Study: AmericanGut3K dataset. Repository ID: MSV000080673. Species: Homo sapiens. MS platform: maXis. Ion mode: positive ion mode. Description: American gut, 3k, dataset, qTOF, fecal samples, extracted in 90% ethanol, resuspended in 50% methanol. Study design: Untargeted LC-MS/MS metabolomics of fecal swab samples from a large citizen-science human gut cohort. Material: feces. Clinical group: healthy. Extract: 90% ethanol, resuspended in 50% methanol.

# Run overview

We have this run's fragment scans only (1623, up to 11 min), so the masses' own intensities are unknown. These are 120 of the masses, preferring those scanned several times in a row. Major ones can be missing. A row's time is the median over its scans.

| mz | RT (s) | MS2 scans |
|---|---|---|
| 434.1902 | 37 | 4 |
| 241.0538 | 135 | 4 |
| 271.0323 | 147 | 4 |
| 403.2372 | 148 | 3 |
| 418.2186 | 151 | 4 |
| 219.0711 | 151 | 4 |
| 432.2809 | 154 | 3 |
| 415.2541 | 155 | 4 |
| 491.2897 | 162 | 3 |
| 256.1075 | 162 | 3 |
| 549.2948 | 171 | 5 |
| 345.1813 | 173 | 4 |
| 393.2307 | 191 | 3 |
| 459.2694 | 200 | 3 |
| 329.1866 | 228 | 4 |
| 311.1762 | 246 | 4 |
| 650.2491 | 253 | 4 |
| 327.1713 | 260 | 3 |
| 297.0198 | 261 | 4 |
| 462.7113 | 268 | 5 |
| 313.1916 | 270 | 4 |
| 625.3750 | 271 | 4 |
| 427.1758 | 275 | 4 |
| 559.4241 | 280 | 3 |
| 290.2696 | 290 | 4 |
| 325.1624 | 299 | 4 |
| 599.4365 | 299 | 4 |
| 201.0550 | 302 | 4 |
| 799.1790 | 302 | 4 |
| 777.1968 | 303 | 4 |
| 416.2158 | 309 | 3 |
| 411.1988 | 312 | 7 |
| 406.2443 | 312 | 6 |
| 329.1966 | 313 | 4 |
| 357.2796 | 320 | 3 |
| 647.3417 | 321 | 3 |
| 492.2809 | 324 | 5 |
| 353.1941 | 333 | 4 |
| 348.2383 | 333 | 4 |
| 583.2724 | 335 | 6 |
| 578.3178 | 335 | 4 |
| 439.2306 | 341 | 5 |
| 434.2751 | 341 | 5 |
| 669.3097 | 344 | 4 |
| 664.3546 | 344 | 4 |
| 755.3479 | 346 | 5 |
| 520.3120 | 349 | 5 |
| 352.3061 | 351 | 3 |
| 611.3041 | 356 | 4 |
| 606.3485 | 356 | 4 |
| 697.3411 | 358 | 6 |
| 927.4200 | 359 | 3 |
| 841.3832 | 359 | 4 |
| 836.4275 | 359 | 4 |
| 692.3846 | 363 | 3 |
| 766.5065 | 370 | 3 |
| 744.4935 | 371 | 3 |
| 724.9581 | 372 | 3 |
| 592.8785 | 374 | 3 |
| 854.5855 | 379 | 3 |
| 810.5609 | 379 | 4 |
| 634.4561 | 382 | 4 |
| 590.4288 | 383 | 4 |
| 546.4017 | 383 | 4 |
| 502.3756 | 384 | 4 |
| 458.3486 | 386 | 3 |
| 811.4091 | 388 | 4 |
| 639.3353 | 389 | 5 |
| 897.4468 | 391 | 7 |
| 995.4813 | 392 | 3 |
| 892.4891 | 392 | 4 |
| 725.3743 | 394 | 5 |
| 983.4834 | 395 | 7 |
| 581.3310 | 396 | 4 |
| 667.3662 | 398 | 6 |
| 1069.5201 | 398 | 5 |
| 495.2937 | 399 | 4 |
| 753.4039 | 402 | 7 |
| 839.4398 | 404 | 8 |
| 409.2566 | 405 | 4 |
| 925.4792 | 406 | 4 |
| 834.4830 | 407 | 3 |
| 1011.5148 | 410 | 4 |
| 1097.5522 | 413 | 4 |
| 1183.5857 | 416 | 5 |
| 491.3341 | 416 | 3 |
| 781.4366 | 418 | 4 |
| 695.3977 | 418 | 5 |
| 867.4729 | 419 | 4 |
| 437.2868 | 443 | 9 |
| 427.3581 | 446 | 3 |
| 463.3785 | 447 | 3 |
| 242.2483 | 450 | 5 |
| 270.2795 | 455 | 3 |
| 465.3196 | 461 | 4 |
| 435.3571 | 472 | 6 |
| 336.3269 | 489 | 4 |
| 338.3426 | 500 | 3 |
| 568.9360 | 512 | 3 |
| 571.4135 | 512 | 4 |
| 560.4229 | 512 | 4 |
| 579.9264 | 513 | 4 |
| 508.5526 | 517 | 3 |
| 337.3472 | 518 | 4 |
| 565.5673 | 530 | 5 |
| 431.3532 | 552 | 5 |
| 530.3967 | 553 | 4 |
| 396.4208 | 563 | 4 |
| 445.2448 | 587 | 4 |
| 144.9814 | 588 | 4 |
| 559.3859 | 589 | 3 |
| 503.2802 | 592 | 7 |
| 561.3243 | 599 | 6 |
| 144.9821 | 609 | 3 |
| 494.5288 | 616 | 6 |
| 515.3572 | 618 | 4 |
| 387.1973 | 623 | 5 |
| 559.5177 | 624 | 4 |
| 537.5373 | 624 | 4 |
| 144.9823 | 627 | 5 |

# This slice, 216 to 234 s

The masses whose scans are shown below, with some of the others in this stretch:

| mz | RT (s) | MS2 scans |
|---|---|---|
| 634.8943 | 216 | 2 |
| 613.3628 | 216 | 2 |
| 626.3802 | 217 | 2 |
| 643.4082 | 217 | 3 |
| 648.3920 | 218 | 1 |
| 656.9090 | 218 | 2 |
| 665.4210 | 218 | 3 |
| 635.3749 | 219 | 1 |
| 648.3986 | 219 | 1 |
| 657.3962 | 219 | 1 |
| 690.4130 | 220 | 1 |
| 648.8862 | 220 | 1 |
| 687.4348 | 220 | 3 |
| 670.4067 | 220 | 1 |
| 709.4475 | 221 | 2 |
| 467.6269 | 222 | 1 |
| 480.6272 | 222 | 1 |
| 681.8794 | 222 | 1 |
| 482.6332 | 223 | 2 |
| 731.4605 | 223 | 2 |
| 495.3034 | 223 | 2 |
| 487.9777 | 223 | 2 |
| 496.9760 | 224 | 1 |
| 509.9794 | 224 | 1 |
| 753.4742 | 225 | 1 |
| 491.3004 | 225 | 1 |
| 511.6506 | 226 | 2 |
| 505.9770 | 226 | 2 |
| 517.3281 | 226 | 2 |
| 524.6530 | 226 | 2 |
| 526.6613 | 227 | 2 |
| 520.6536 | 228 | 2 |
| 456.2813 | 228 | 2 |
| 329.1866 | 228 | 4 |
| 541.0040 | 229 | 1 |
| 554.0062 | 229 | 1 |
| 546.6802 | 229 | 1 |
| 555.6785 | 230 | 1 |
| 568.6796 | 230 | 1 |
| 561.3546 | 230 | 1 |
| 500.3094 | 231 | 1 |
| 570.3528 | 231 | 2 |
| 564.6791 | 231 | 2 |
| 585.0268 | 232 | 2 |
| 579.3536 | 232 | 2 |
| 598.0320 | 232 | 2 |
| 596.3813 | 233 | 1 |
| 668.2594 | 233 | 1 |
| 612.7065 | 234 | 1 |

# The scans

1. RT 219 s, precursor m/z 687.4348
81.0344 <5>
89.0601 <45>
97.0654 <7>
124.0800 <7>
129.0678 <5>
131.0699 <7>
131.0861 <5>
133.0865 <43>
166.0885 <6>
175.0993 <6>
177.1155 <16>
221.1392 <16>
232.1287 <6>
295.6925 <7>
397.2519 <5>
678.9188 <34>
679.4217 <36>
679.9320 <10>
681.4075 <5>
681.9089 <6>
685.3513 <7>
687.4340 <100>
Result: Small ions: 131.0861 C10H11+, 97.0654 C6H9O+, 89.0601 C4H9O2+.

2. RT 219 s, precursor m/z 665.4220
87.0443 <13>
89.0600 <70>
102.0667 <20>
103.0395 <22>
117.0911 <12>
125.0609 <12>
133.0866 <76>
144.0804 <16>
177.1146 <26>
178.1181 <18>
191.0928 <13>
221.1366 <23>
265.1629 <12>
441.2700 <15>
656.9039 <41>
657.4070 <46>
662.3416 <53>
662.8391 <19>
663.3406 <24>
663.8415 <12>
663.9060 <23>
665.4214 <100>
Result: Ion formula probably C32H66KO11+. A better scan would help confirm this.

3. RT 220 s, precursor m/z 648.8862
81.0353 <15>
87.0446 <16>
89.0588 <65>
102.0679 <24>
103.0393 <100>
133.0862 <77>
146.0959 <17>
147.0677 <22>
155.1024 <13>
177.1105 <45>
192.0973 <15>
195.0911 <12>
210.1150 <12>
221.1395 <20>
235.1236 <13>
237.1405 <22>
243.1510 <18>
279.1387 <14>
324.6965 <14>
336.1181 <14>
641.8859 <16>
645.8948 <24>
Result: Small ions: 146.0959 C10H12N+, 103.0393 C4H7O3+, 89.0588 C4H9O2+, 87.0446 C4H7O2+.

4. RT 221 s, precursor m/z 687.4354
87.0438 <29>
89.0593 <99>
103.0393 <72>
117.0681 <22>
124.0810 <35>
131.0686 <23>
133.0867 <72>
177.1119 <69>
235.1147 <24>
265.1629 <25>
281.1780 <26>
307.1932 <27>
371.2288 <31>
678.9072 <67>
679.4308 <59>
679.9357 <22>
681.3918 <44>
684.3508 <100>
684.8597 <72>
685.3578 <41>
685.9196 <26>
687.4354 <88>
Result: Small ions: 103.0393 C4H7O3+, 89.0593 C4H9O2+, 87.0438 C4H7O2+.

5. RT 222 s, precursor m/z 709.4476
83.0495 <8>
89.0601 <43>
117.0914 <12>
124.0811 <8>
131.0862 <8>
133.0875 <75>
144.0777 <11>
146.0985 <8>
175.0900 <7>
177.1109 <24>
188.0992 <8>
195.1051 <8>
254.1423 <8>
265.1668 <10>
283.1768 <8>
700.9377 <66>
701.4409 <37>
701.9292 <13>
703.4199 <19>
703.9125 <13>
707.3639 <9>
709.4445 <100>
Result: Ion formula probably C34H65N2O13+. Another ion of the same compound would help confirm this. (p = 0.70).
Peak assignments: 709.4445 C34H65N2O13+ precursor; 283.1768 C15H25NO4+•; 265.1668 C15H23NO3+•; 254.1423 C16H18N2O+•; 195.1051 C14H13N+•; 131.0862 C10H11+; 117.0914 C6H13O2+; 89.0601 C4H9O2+; 83.0495 C5H7O+

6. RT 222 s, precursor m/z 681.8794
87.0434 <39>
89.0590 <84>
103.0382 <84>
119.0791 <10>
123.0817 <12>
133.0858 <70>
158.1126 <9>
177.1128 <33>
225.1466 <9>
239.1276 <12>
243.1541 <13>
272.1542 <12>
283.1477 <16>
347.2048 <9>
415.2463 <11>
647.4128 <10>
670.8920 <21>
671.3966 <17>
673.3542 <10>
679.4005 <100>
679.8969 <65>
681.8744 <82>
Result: Small ions: 103.0382 C4H7O3+, 89.0590 C4H9O2+, 87.0434 C4H7O2+.

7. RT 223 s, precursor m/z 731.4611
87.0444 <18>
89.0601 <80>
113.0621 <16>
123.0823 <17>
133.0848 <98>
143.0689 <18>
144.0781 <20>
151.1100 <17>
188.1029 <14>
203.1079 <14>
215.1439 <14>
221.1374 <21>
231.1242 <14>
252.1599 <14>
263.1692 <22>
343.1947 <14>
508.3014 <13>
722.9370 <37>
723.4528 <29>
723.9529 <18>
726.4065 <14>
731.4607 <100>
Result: Small ions: 89.0601 C4H9O2+, 87.0444 C4H7O2+.

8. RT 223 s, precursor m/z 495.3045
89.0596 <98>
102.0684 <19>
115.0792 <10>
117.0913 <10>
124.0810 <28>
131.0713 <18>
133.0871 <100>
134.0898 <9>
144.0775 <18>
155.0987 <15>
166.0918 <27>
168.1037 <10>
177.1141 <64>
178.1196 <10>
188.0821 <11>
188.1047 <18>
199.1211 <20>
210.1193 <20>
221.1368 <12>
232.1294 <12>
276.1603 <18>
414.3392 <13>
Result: Small ions: 117.0913 C6H13O2+, 89.0596 C4H9O2+.

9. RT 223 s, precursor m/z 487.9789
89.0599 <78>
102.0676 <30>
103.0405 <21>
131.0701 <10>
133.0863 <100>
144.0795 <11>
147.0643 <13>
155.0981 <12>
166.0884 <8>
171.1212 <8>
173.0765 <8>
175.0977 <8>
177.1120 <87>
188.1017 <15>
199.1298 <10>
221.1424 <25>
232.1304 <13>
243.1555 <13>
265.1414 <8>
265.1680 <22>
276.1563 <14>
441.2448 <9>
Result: Small ions: 89.0599 C4H9O2+.

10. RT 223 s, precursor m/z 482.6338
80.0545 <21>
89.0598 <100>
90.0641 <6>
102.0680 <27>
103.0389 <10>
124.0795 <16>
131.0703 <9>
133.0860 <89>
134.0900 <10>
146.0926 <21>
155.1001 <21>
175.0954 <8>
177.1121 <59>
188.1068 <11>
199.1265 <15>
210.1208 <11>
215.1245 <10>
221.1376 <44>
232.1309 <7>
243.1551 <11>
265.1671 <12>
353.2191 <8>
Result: Small ions: 131.0703 C6H11O3+, 103.0389 C4H7O3+, 89.0598 C4H9O2+.

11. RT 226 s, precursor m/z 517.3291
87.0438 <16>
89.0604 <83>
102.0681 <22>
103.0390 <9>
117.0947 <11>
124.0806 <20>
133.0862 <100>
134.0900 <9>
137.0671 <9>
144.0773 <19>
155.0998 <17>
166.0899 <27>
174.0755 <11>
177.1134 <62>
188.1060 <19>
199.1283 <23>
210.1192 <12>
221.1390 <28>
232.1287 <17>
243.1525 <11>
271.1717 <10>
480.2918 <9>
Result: Ion formula probably C27H50O7P+. A better scan would help confirm this. (p = 0.76).
Peak assignments: 103.0390 C4H7O3+; 87.0438 C4H7O2+

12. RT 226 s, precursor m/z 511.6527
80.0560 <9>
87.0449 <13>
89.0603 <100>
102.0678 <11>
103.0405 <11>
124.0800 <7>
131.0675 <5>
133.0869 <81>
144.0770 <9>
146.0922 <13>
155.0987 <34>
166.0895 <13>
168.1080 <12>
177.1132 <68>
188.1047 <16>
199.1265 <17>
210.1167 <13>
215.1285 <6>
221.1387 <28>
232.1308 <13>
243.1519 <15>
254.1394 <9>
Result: Small ions: 89.0603 C4H9O2+, 87.0449 C4H7O2+.

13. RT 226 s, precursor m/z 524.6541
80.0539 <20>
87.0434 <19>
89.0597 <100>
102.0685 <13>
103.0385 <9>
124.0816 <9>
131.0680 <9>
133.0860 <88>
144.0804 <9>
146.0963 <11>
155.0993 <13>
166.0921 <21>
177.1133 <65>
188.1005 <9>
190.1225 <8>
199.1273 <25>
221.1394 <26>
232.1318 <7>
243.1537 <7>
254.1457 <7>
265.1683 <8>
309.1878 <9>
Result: Small ions: 146.0963 C10H12N+, 144.0804 C10H10N+, 103.0385 C4H7O3+, 89.0597 C4H9O2+, 87.0434 C4H7O2+.

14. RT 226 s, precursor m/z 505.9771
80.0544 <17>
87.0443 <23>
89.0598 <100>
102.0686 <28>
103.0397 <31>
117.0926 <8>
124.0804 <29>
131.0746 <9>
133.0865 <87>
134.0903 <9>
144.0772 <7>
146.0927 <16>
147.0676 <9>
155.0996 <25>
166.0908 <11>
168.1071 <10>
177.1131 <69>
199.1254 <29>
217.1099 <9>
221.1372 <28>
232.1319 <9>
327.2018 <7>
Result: Small ions: 103.0397 C4H7O3+, 89.0598 C4H9O2+, 87.0443 C4H7O2+.

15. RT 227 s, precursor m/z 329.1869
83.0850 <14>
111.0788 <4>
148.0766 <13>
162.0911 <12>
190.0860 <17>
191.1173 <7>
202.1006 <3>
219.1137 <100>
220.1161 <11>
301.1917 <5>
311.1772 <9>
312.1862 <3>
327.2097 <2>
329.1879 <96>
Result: Formula candidates: C19H25N2O3+ 0.72. The first would be C19H24N2O3 as [M+H]+. If C19H25N2O3+: peaks explained: 301.1917 C18H25N2O2+, 219.1137 C12H15N2O2+, 191.1173 C11H15N2O+, 190.0860 C11H12NO2+, 162.0911 C10H12NO+, 83.0850 C6H11+.

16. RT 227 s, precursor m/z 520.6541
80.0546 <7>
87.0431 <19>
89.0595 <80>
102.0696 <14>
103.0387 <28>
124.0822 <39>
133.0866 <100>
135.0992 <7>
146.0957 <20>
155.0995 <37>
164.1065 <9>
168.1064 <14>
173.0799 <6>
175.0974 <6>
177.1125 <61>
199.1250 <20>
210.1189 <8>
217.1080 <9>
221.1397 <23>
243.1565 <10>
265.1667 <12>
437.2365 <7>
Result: Small ions: 146.0957 C10H12N+, 103.0387 C4H7O3+, 89.0595 C4H9O2+, 87.0431 C4H7O2+.

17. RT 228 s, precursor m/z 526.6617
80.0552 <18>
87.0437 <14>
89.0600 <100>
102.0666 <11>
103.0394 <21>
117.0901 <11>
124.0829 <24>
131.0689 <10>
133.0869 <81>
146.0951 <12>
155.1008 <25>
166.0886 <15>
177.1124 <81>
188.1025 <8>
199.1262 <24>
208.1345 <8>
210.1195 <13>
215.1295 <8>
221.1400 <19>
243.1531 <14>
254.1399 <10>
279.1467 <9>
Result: Small ions: 103.0394 C4H7O3+, 89.0600 C4H9O2+, 87.0437 C4H7O2+.

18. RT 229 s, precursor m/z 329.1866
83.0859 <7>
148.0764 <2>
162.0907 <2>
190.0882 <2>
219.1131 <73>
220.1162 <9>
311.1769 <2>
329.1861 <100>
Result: C19H25N2O3+; most likely C19H24N2O3 as [M+H]+. No structure assigned. (p = 1.00). Class: Tetrahydroisoquinolines.
Peak assignments: 329.1861 C19H25N2O3+ precursor; 219.1131 C12H15N2O2+; 83.0859 C6H11+

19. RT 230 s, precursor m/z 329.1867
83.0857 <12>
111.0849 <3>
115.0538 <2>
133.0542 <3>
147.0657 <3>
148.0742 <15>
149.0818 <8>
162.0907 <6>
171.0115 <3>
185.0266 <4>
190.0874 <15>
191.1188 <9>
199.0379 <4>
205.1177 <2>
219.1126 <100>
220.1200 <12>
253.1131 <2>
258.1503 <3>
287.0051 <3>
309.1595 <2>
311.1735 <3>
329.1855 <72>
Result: C19H25N2O3+; most likely C19H24N2O3 as [M+H]+. No structure assigned. A better scan would help confirm this. (p = 0.78).
Peak assignments: 329.1855 C19H25N2O3+ precursor; 220.1200 C12H16N2O2+•; 219.1126 C12H15N2O2+; 162.0907 C10H12NO+; 83.0857 C6H11+
Chance of each structure for C19H24N2O3 [M+H]+: O=C(C1CCCCC1)N1CC(=O)N2CCc3ccc(O)cc3C2C1 16%; O=C(C1CCCCC1)N1CC(=O)N2CCc3cccc(O)c3C2C1 (in silico) 4%; O=C(C1CCCCC1)N1CC(=O)N2CCc3cc(O)ccc3C2C1 (in silico) 3%; O=C(C1CCCCC1)N1CC(=O)N2CCc3c(O)cccc3C2C1 3%; none of these 74%

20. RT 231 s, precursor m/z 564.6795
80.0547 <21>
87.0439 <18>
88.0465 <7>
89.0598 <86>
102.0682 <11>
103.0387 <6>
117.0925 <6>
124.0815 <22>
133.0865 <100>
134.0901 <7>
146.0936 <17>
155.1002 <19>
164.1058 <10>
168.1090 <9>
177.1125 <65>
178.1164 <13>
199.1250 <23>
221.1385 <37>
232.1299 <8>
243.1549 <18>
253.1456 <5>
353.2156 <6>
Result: Small ions: 103.0387 C4H7O3+, 89.0598 C4H9O2+, 87.0439 C4H7O2+.

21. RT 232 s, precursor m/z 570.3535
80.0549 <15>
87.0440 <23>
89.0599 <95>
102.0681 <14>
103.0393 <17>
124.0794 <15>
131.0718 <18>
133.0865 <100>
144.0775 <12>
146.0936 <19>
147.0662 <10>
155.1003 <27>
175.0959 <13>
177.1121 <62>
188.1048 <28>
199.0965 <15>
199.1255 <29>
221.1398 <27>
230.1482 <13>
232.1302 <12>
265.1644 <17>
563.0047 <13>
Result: Small ions: 103.0393 C4H7O3+, 89.0599 C4H9O2+, 87.0440 C4H7O2+.

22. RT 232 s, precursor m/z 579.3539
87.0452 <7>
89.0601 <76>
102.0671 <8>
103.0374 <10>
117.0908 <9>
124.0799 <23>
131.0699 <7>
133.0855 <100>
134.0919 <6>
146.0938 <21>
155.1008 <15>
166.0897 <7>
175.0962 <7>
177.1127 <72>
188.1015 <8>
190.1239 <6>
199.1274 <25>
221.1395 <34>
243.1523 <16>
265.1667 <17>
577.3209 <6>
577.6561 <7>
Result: Ion formula probably C32H51O9+. A better scan would help confirm this. (p = 0.86).
Peak assignments: 175.0962 C8H15O4+; 131.0699 C6H11O3+; 117.0908 C6H13O2+

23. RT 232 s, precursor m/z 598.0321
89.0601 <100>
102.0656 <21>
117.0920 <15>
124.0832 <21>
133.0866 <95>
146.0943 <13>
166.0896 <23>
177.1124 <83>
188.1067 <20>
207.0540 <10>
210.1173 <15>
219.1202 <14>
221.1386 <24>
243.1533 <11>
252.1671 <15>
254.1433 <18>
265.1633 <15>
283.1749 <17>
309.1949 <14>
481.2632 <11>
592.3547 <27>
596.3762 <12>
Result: Small ions: 102.0656 C3H8N3O+, 89.0601 C4H9O2+.

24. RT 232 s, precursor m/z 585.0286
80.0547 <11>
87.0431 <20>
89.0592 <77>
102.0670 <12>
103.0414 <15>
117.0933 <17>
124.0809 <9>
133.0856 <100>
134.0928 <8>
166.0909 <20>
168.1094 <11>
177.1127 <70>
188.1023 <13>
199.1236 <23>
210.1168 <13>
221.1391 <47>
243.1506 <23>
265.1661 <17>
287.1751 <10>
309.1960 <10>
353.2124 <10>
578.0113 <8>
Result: Small ions: 89.0592 C4H9O2+, 87.0431 C4H7O2+.

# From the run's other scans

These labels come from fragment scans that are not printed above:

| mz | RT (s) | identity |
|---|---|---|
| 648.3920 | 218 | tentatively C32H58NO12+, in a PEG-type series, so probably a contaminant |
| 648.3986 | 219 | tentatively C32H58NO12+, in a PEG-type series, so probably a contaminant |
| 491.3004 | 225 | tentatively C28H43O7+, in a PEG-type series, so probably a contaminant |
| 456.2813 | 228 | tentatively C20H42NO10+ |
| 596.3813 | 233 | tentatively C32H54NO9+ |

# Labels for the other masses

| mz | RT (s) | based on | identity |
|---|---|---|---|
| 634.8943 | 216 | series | probably an ethoxylated polymer, one of a series with steps of C2H4O |
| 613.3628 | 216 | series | probably an ethoxylated polymer, one of a series with steps of C2H4O |
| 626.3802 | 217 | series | probably an ethoxylated polymer, one of a series with steps of C2H4O |
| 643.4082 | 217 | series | probably an ethoxylated polymer, one of a series with steps of C2H4O |
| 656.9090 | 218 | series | probably an ethoxylated polymer, one of a series with steps of C2H4O |
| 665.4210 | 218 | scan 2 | tentatively C32H66KO11+, in a PEG-type series, so probably a contaminant |
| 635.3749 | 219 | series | probably an ethoxylated polymer, one of a series with steps of C2H4O |
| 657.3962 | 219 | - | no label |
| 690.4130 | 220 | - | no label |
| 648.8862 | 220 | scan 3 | no label |
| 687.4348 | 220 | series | probably an ethoxylated polymer, one of a series with steps of C2H4O |
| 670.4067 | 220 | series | probably an ethoxylated polymer, one of a series with steps of C2H4O |
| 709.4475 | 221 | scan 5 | tentatively C34H65N2O13+ |
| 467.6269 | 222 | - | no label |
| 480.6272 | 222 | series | probably an ethoxylated polymer, one of a series with steps of C2H4O |
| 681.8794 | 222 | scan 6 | no label |
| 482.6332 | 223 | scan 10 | no label |
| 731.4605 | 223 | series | probably an ethoxylated polymer, one of a series with steps of C2H4O |
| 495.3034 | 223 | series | probably an ethoxylated polymer, one of a series with steps of C2H4O |
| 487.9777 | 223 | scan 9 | no label |
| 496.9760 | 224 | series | probably an ethoxylated polymer, one of a series with steps of C2H4O |
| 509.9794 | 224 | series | probably an ethoxylated polymer, one of a series with steps of C2H4O |
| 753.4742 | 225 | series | probably an ethoxylated polymer, one of a series with steps of C2H4O |
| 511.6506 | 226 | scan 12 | no label |
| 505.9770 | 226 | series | probably an ethoxylated polymer, one of a series with steps of C2H4O |
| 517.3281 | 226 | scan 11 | tentatively C27H50O7P+ |
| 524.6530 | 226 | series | probably an ethoxylated polymer, one of a series with steps of C2H4O |
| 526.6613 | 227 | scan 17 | no label |
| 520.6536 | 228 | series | probably an ethoxylated polymer, one of a series with steps of C2H4O |
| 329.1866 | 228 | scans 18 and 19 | probably C19H24N2O3 [M+H]+ |
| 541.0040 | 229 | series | probably an ethoxylated polymer, one of a series with steps of C2H4O |
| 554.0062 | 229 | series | probably an ethoxylated polymer, one of a series with steps of C2H4O |
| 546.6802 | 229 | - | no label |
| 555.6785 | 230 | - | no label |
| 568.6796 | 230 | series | probably an ethoxylated polymer, one of a series with steps of C2H4O |
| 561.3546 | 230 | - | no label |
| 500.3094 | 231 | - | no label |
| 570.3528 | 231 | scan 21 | no label |
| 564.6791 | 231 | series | probably an ethoxylated polymer, one of a series with steps of C2H4O |
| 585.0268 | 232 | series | probably an ethoxylated polymer, one of a series with steps of C2H4O |
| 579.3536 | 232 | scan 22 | tentatively C32H51O9+, in a PEG-type series, so probably a contaminant |
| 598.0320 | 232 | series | probably an ethoxylated polymer, one of a series with steps of C2H4O |
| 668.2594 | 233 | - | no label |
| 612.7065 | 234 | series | probably an ethoxylated polymer, one of a series with steps of C2H4O |